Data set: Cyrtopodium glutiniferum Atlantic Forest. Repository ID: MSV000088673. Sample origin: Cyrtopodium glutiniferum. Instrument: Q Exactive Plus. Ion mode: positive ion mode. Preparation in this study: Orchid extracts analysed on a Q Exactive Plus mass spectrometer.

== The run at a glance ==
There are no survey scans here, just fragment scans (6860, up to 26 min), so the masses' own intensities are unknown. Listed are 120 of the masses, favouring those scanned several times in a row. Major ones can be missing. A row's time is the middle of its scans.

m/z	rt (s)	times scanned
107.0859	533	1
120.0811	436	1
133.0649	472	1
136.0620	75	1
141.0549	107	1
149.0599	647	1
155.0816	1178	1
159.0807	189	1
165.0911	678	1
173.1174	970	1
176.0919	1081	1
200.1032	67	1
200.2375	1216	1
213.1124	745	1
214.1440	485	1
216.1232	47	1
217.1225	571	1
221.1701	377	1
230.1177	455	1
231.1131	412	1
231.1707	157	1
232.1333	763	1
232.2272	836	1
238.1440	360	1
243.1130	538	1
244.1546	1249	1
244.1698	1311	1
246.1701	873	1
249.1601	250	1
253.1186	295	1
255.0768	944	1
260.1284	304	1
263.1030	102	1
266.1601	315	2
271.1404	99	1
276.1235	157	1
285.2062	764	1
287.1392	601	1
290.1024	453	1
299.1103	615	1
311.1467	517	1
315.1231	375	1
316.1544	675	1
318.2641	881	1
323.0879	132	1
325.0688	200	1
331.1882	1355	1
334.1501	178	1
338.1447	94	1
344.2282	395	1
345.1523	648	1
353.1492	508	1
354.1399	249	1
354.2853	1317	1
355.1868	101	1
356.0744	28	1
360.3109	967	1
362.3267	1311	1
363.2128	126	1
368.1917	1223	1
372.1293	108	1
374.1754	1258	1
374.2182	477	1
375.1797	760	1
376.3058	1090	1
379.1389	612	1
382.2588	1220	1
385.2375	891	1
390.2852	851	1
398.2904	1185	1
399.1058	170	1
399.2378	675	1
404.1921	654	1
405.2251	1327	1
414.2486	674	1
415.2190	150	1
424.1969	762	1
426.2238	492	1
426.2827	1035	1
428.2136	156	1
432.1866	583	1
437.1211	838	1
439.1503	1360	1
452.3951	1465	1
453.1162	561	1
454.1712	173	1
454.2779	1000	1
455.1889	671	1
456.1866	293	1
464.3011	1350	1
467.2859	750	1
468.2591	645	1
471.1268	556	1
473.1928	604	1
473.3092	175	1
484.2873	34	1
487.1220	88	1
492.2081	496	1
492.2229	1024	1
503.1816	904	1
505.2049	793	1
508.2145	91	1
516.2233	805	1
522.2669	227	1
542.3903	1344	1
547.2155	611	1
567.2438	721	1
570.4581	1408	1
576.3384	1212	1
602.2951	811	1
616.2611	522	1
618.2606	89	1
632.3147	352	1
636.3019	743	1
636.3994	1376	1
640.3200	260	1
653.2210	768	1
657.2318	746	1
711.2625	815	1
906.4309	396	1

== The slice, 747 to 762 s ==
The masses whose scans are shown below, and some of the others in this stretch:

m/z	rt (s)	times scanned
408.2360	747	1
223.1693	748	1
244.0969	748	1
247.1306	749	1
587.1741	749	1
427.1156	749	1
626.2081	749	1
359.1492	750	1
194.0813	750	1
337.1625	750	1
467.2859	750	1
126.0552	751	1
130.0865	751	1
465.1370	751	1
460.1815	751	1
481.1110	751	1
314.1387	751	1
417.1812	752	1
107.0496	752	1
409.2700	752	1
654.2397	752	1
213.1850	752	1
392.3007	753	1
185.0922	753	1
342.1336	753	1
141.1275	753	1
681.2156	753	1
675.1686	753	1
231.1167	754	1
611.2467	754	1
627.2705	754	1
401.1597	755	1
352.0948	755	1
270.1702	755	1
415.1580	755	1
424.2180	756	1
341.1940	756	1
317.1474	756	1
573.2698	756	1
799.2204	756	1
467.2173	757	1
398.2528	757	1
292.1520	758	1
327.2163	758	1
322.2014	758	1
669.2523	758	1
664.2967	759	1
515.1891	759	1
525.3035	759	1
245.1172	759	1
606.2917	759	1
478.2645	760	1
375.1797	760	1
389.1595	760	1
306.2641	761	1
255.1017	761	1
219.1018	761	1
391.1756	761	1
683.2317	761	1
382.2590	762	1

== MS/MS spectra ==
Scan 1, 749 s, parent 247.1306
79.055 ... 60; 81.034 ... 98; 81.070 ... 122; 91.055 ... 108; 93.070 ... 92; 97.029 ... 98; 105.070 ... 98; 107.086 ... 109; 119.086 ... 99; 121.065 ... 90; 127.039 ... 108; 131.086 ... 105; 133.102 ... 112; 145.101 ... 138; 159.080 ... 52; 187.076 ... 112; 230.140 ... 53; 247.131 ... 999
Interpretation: Fragments with one fitting formula: 133.102 C10H13+, 127.039 C6H7O3+, 107.086 C8H11+, 91.055 C7H7+, 81.070 C6H9+. Commonly read as 91.055 (benzyl or tropylium), though other structures fit. No formula scored well. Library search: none.

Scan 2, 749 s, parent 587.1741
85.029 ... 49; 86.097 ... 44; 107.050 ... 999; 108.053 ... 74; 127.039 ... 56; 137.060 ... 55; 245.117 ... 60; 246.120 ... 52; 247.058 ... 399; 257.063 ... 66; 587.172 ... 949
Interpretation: Fragments with one fitting formula: 127.039 C6H7O3+, 107.050 C7H7O+. No formula scored well. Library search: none.

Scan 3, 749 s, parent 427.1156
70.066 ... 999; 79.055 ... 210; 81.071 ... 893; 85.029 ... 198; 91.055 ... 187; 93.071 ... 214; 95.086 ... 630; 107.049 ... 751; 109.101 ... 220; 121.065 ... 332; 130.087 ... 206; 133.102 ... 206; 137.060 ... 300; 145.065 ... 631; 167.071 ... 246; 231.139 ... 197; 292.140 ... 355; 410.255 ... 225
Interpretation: Fragments with one fitting formula: 121.065 C8H9O+, 107.049 C7H7O+, 95.086 C7H11+, 81.071 C6H9+, 70.066 C4H8N+. Commonly read as 70.066 (proline immonium), though other structures fit. No formula scored well. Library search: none.

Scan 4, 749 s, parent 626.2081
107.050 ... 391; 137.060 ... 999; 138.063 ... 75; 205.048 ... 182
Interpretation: Fragments: 137.060 C8H9O2+, 107.050 C7H7O+. Tentative composition C28H36NO15+.

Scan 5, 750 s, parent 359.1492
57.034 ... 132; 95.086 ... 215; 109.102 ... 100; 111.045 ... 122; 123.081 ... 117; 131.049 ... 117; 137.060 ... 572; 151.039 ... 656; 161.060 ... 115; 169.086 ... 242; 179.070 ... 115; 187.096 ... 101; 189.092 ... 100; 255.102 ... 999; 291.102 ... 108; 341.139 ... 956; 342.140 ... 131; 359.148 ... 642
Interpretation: Mass differences fit H2O to 341.139. Fragments with one fitting formula: 131.049 C9H7O+, 123.081 C8H11O+, 111.045 C6H7O2+, 109.102 C8H13+, 95.086 C7H11+. No formula scored well. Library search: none.

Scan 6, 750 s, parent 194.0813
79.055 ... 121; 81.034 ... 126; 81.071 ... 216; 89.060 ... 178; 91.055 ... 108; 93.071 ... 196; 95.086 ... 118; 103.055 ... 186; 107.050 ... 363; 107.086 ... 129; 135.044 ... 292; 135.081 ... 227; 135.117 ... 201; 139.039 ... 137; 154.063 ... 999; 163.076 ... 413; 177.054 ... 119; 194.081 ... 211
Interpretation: Fragment formulas: 135.081 C9H11O+, 135.044 C8H7O2+, 107.050 C7H7O+. Composition C10H12NO3+; not identified further.

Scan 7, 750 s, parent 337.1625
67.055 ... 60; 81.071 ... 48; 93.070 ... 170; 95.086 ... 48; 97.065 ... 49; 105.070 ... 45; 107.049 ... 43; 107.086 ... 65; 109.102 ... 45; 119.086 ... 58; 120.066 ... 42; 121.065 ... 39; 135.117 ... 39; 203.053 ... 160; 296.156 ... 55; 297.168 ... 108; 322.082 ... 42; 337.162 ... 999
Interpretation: Fragment formulas: 203.053 C6H12NaO6+, 119.086 C9H11+, 107.086 C8H11+, 97.065 C6H9O+, 93.070 C7H9+, 67.055 C5H7+. Ion C16H26NaO6+, likely [M+Na]+ of C16H26O6; structure open.
Candidates for C16H26O6 [M+Na]+, with the chance of each:
- 0.07 Perilloside A, C=C(C)C1CC=C(COC2OC(CO)C(O)C(O)C2O)CC1
- 0.04 Carveol glucoside, C=C(C)C1CC=C(C)C(OC2OC(CO)C(O)C(O)C2O)C1
- 0.89 other

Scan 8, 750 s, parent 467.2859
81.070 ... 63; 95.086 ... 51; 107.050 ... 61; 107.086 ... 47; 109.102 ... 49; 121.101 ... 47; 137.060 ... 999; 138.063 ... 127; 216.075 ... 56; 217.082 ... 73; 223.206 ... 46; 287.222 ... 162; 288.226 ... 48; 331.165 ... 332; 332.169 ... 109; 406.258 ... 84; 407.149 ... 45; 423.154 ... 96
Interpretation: Fragments with one fitting formula: 107.050 C7H7O+, 95.086 C7H11+, 81.070 C6H9+. No formula scored well. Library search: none.

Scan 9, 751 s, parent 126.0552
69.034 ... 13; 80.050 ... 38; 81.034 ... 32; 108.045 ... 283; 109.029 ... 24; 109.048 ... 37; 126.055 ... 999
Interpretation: Peaks explained: 108.045 C6H6NO+, 81.034 C5H5O+, 80.050 C5H6N+. Composition C6H8NO2+; not identified further.

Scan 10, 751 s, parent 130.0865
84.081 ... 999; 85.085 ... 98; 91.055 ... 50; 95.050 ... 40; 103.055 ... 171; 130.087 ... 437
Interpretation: Peaks explained: 95.050 C6H7O+, 84.081 C5H10N+. Ion C6H12NO2+, likely [M+H]+ of C6H11NO2; structure open.

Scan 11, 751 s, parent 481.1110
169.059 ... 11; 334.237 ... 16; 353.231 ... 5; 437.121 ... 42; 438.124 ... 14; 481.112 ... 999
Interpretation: Composition C20H26KO11+; not identified further. This ion alone may not settle the call.

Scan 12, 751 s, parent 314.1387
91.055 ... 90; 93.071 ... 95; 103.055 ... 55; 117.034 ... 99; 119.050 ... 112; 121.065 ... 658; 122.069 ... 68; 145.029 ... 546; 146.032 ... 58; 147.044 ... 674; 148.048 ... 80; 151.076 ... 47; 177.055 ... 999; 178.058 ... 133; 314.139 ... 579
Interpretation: Peaks explained: 177.055 C10H9O3+, 145.029 C9H5O2+, 121.065 C8H9O+, 117.034 C8H5O+, 93.071 C7H9+, 91.055 C7H7+. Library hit: feruloyltyramine; C18H19NO4; [M+H]+; COc1cc(C=CC(=O)NCCc2ccc(O)cc2)ccc1O. (Phenols)

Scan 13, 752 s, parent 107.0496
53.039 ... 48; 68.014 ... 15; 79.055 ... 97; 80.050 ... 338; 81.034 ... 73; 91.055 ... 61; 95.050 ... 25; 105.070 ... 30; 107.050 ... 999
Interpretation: Mass differences fit CO to 79.055. Peaks explained: 81.034 C5H5O+, 79.055 C6H7+, 53.039 C4H5+. Composition C7H7O+; not identified further. May be an in-source fragment.

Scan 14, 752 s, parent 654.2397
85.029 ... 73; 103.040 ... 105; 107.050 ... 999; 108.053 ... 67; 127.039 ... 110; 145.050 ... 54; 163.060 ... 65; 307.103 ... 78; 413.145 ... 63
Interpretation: Assigned ions: 127.039 C6H7O3+, 107.050 C7H7O+. Ion C30H40NO15+, likely [M+NH4]+ of C30H36O15; structure open.

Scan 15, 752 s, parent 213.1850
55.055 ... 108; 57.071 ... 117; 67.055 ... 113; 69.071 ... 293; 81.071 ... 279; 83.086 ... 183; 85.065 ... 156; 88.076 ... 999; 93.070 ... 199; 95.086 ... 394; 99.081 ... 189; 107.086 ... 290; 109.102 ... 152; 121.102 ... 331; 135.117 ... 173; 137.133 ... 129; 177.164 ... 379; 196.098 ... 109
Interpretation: Mass differences fit 2 H2O to 177.164. Peaks explained: 177.164 C13H21+, 95.086 C7H11+, 69.071 C5H9+. Ion C13H25O2+, likely [M+H]+ of C13H24O2; structure open.

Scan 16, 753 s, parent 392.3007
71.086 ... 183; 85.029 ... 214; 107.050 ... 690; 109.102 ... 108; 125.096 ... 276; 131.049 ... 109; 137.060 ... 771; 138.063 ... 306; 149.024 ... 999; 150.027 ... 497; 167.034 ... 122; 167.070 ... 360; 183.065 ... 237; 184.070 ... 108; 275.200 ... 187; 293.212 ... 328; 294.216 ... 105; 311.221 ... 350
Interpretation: Fragments with one fitting formula: 125.096 C8H13O+, 109.102 C8H13+, 107.050 C7H7O+, 85.029 C4H5O2+, 71.086 C5H11+. No formula scored well. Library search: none.

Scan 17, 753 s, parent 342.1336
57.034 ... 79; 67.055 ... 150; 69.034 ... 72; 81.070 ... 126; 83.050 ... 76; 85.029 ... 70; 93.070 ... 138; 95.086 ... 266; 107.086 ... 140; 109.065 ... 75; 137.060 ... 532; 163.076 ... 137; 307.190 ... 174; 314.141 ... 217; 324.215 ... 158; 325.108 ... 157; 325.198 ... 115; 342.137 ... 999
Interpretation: Peaks explained: 325.108 C19H17O5+, 314.141 C18H20NO4+, 137.060 C8H9O2+, 107.086 C8H11+, 95.086 C7H11+, 67.055 C5H7+. Precursor ion composition C19H20NO5+; no structure assigned.

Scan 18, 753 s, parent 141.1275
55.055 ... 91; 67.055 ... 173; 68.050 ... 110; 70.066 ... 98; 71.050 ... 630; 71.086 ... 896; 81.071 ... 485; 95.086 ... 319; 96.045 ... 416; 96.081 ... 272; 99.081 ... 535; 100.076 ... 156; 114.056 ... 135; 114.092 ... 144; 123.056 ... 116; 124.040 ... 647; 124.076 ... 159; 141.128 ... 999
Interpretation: Mass differences fit C3H6 to 99.081, C2H6O to 95.086. Fragments with one fitting formula: 99.081 C6H11O+, 95.086 C7H11+, 81.071 C6H9+, 71.086 C5H11+, 71.050 C4H7O+. No formula scored well. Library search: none.

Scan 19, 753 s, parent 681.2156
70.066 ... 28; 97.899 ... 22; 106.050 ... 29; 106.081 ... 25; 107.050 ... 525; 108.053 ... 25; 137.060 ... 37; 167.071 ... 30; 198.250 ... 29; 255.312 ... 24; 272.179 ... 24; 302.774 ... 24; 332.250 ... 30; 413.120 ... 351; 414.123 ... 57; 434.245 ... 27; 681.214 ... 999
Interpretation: Fragments with one fitting formula: 107.050 C7H7O+, 106.050 C3H8NO3+, 70.066 C4H8N+. No formula scored well. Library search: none.

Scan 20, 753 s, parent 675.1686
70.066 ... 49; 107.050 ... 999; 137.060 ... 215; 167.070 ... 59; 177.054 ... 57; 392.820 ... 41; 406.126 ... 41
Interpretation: Comes out with scan 14, and together they fit one molecule, C30H36O15, as [M+NH4]+ there and [M+K]+ here. So this ion is probably C30H36KO15+.

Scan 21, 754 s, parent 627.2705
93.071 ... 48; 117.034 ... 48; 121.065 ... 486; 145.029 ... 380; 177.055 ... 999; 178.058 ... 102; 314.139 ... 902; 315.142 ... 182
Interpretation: Comes out with scan 12, and together they fit one molecule, C18H19NO4, as [M+H]+ there and [2M+H]+ here. So this ion is probably C36H39N2O8+.

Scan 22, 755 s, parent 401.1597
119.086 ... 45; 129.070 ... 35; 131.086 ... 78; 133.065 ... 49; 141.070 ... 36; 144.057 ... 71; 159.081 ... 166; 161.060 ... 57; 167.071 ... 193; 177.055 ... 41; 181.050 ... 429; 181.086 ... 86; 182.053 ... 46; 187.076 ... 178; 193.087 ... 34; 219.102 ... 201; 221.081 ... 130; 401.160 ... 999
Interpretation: Fragments: 221.081 C12H13O4+, 219.102 C13H15O3+, 187.076 C12H11O2+, 181.050 C9H9O4+, 167.071 C9H11O3+, 159.081 C11H11O+. Ion C22H25O7+, likely [M+H]+ of C22H24O7; structure open.

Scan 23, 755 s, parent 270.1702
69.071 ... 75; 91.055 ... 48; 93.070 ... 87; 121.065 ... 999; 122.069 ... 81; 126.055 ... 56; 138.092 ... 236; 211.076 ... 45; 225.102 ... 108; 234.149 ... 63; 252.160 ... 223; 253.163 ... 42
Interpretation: Composition C14H24NO4+; not identified further.

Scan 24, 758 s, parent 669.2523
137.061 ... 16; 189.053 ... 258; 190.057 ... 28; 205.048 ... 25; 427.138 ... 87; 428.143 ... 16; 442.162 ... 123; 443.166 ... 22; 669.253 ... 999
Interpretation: Ion C33H42NaO13+, likely [M+Na]+ of C33H42O13; structure open.
Candidates for C33H42O13 [M+Na]+, with the chance of each:
- 0.13 COc1cc(CC2COC(c3cc(OC)c(OC(CO)C(O)c4cc(OC)c(O)c(OC)c4)c(OC)c3)C2CO)cc(OC)c1O (in silico)
- 0.87 other

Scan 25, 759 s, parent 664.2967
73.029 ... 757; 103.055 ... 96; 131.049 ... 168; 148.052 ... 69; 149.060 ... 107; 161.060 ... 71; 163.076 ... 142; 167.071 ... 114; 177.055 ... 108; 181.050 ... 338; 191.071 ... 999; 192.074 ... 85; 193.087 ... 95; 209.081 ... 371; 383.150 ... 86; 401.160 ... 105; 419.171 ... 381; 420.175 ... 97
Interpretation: Elutes with scan 24, and the two masses fit one molecule, C33H42O13, as [M+Na]+ there and [M+NH4]+ here. That would make the ion C33H46NO13+.

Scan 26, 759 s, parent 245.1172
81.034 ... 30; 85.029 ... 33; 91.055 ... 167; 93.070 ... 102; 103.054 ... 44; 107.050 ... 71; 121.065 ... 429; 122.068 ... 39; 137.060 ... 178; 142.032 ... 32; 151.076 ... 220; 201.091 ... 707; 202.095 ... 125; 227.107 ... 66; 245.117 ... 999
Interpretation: Assigned ions: 201.091 C13H13O2+, 151.076 C9H11O2+, 121.065 C8H9O+. Composition C15H17O3+; not identified further.

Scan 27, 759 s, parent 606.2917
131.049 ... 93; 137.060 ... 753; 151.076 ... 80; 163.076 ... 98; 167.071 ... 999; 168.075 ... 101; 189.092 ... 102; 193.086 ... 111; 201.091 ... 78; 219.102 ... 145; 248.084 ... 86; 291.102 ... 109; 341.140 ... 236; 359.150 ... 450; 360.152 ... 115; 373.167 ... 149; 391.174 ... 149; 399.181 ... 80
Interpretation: Peaks explained: 359.150 C20H23O6+, 167.071 C9H11O3+, 137.060 C8H9O2+. Ion C31H44NO11+, likely [M+NH4]+ of C31H40O11; structure open.

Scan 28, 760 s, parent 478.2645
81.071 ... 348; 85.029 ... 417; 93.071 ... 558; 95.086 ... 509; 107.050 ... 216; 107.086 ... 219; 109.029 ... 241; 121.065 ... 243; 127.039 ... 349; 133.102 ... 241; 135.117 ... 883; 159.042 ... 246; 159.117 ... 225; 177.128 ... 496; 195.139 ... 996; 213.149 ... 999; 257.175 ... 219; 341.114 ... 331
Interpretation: Peaks explained: 213.149 C12H21O3+, 195.139 C12H19O2+, 135.117 C10H15+. Ion C22H40NO10+, likely [M+NH4]+ of C22H36O10; structure open.

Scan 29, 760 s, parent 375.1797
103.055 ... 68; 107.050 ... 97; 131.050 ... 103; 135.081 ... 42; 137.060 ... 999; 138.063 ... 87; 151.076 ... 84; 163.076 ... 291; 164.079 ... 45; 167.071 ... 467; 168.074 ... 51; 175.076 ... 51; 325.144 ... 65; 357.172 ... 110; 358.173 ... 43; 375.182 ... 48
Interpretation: Fragment formulas: 357.172 C21H25O5+, 167.071 C9H11O3+, 163.076 C10H11O2+, 137.060 C8H9O2+, 131.050 C9H7O+, 107.050 C7H7O+. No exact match. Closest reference: Secoisolariciresinol, COc1cc(CC(CO)C(CO)Cc2ccc(O)c(OC)c2)ccc1O ([M+H-H2O]+ 345.1697), shifted by +30.0106 (+CH2O). That gives C21H27O6+. The formula is firmer than the structure.

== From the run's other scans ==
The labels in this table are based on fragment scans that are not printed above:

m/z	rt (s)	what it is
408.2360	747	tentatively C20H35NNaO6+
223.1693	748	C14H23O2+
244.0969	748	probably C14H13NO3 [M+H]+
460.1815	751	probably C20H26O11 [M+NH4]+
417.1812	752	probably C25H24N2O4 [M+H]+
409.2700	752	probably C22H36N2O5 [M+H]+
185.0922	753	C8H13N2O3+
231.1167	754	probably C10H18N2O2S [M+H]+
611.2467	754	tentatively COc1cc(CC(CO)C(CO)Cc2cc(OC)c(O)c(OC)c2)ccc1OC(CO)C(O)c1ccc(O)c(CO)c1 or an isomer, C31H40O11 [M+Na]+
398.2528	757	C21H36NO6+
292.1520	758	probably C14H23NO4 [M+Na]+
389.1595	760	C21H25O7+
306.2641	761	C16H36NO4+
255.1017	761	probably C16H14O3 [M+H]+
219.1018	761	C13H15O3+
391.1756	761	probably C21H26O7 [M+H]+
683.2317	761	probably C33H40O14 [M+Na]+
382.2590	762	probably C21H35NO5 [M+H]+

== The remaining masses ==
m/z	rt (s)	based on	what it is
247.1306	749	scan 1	no label
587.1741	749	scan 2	no label
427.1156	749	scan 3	no label
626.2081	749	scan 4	tentatively C28H36NO15+
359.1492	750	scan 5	no label
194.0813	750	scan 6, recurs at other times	C10H12NO3+ (perhaps background, or a peak's tail)
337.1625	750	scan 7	probably C16H26O6 [M+Na]+
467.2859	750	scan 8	no label
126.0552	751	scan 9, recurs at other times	C6H8NO2+ (perhaps background, or a peak's tail)
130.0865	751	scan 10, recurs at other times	probably C6H11NO2 [M+H]+ (perhaps background, or a peak's tail)
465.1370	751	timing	probably [M+Na]+ of the molecule that gives 460.1815 (C20H26O11)
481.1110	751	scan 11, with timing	probably [M+K]+ of the molecule that gives 460.1815 (C20H26O11)
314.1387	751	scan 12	putatively feruloyltyramine, C18H19NO4 [M+H]+
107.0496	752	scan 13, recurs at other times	probably C7H7O+ (perhaps background, or a peak's tail)
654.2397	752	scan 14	probably C30H36O15 [M+NH4]+
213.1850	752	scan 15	probably C13H24O2 [M+H]+
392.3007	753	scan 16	no label
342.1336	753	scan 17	C19H20NO5+
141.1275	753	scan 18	no label
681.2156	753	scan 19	no label
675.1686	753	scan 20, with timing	probably [M+K]+ of the molecule that gives 654.2397 (C30H36O15)
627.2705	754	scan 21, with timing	probably [2M+H]+ of the molecule that gives 314.1387 (putatively feruloyltyramine)
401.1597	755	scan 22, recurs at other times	probably C22H24O7 [M+H]+ (perhaps background, or a peak's tail)
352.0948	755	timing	probably [M+K]+ of the molecule that gives 314.1387 (putatively feruloyltyramine)
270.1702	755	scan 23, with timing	probably [M+H]+ of the molecule that gives 292.1520 (C14H23NO4)
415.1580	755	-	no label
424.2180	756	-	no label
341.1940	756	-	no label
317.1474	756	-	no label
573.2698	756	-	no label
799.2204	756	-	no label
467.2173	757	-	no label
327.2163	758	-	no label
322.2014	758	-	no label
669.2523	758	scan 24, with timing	probably [M+Na]+ of the molecule that gives 664.2967 (C33H42O13)
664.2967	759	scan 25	probably C33H42O13 [M+NH4]+
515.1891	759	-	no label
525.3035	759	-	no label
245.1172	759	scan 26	C15H17O3+
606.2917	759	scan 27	probably C31H40O11 [M+NH4]+
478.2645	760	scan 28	probably C22H36O10 [M+NH4]+
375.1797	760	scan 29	C21H27O6+

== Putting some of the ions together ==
- At 751 s, 3 masses probably come from one molecule, C20H26O11: 460.1815 [M+NH4]+, 465.1370 [M+Na]+ and 481.1110 [M+K]+.
- At 751 s, 3 masses probably come from one molecule, putatively feruloyltyramine (C18H19NO4): 314.1387 [M+H]+, 352.0948 [M+K]+ and 627.2705 [2M+H]+.
- At 752 s, 2 masses probably come from one molecule, C30H36O15: 654.2397 [M+NH4]+ and 675.1686 [M+K]+.
- At 758 s, 2 masses probably come from one molecule, C14H23NO4: 292.1520 [M+Na]+ and 270.1702 [M+H]+.
- At 759 s, 2 masses probably come from one molecule, C33H42O13: 664.2967 [M+NH4]+ and 669.2523 [M+Na]+.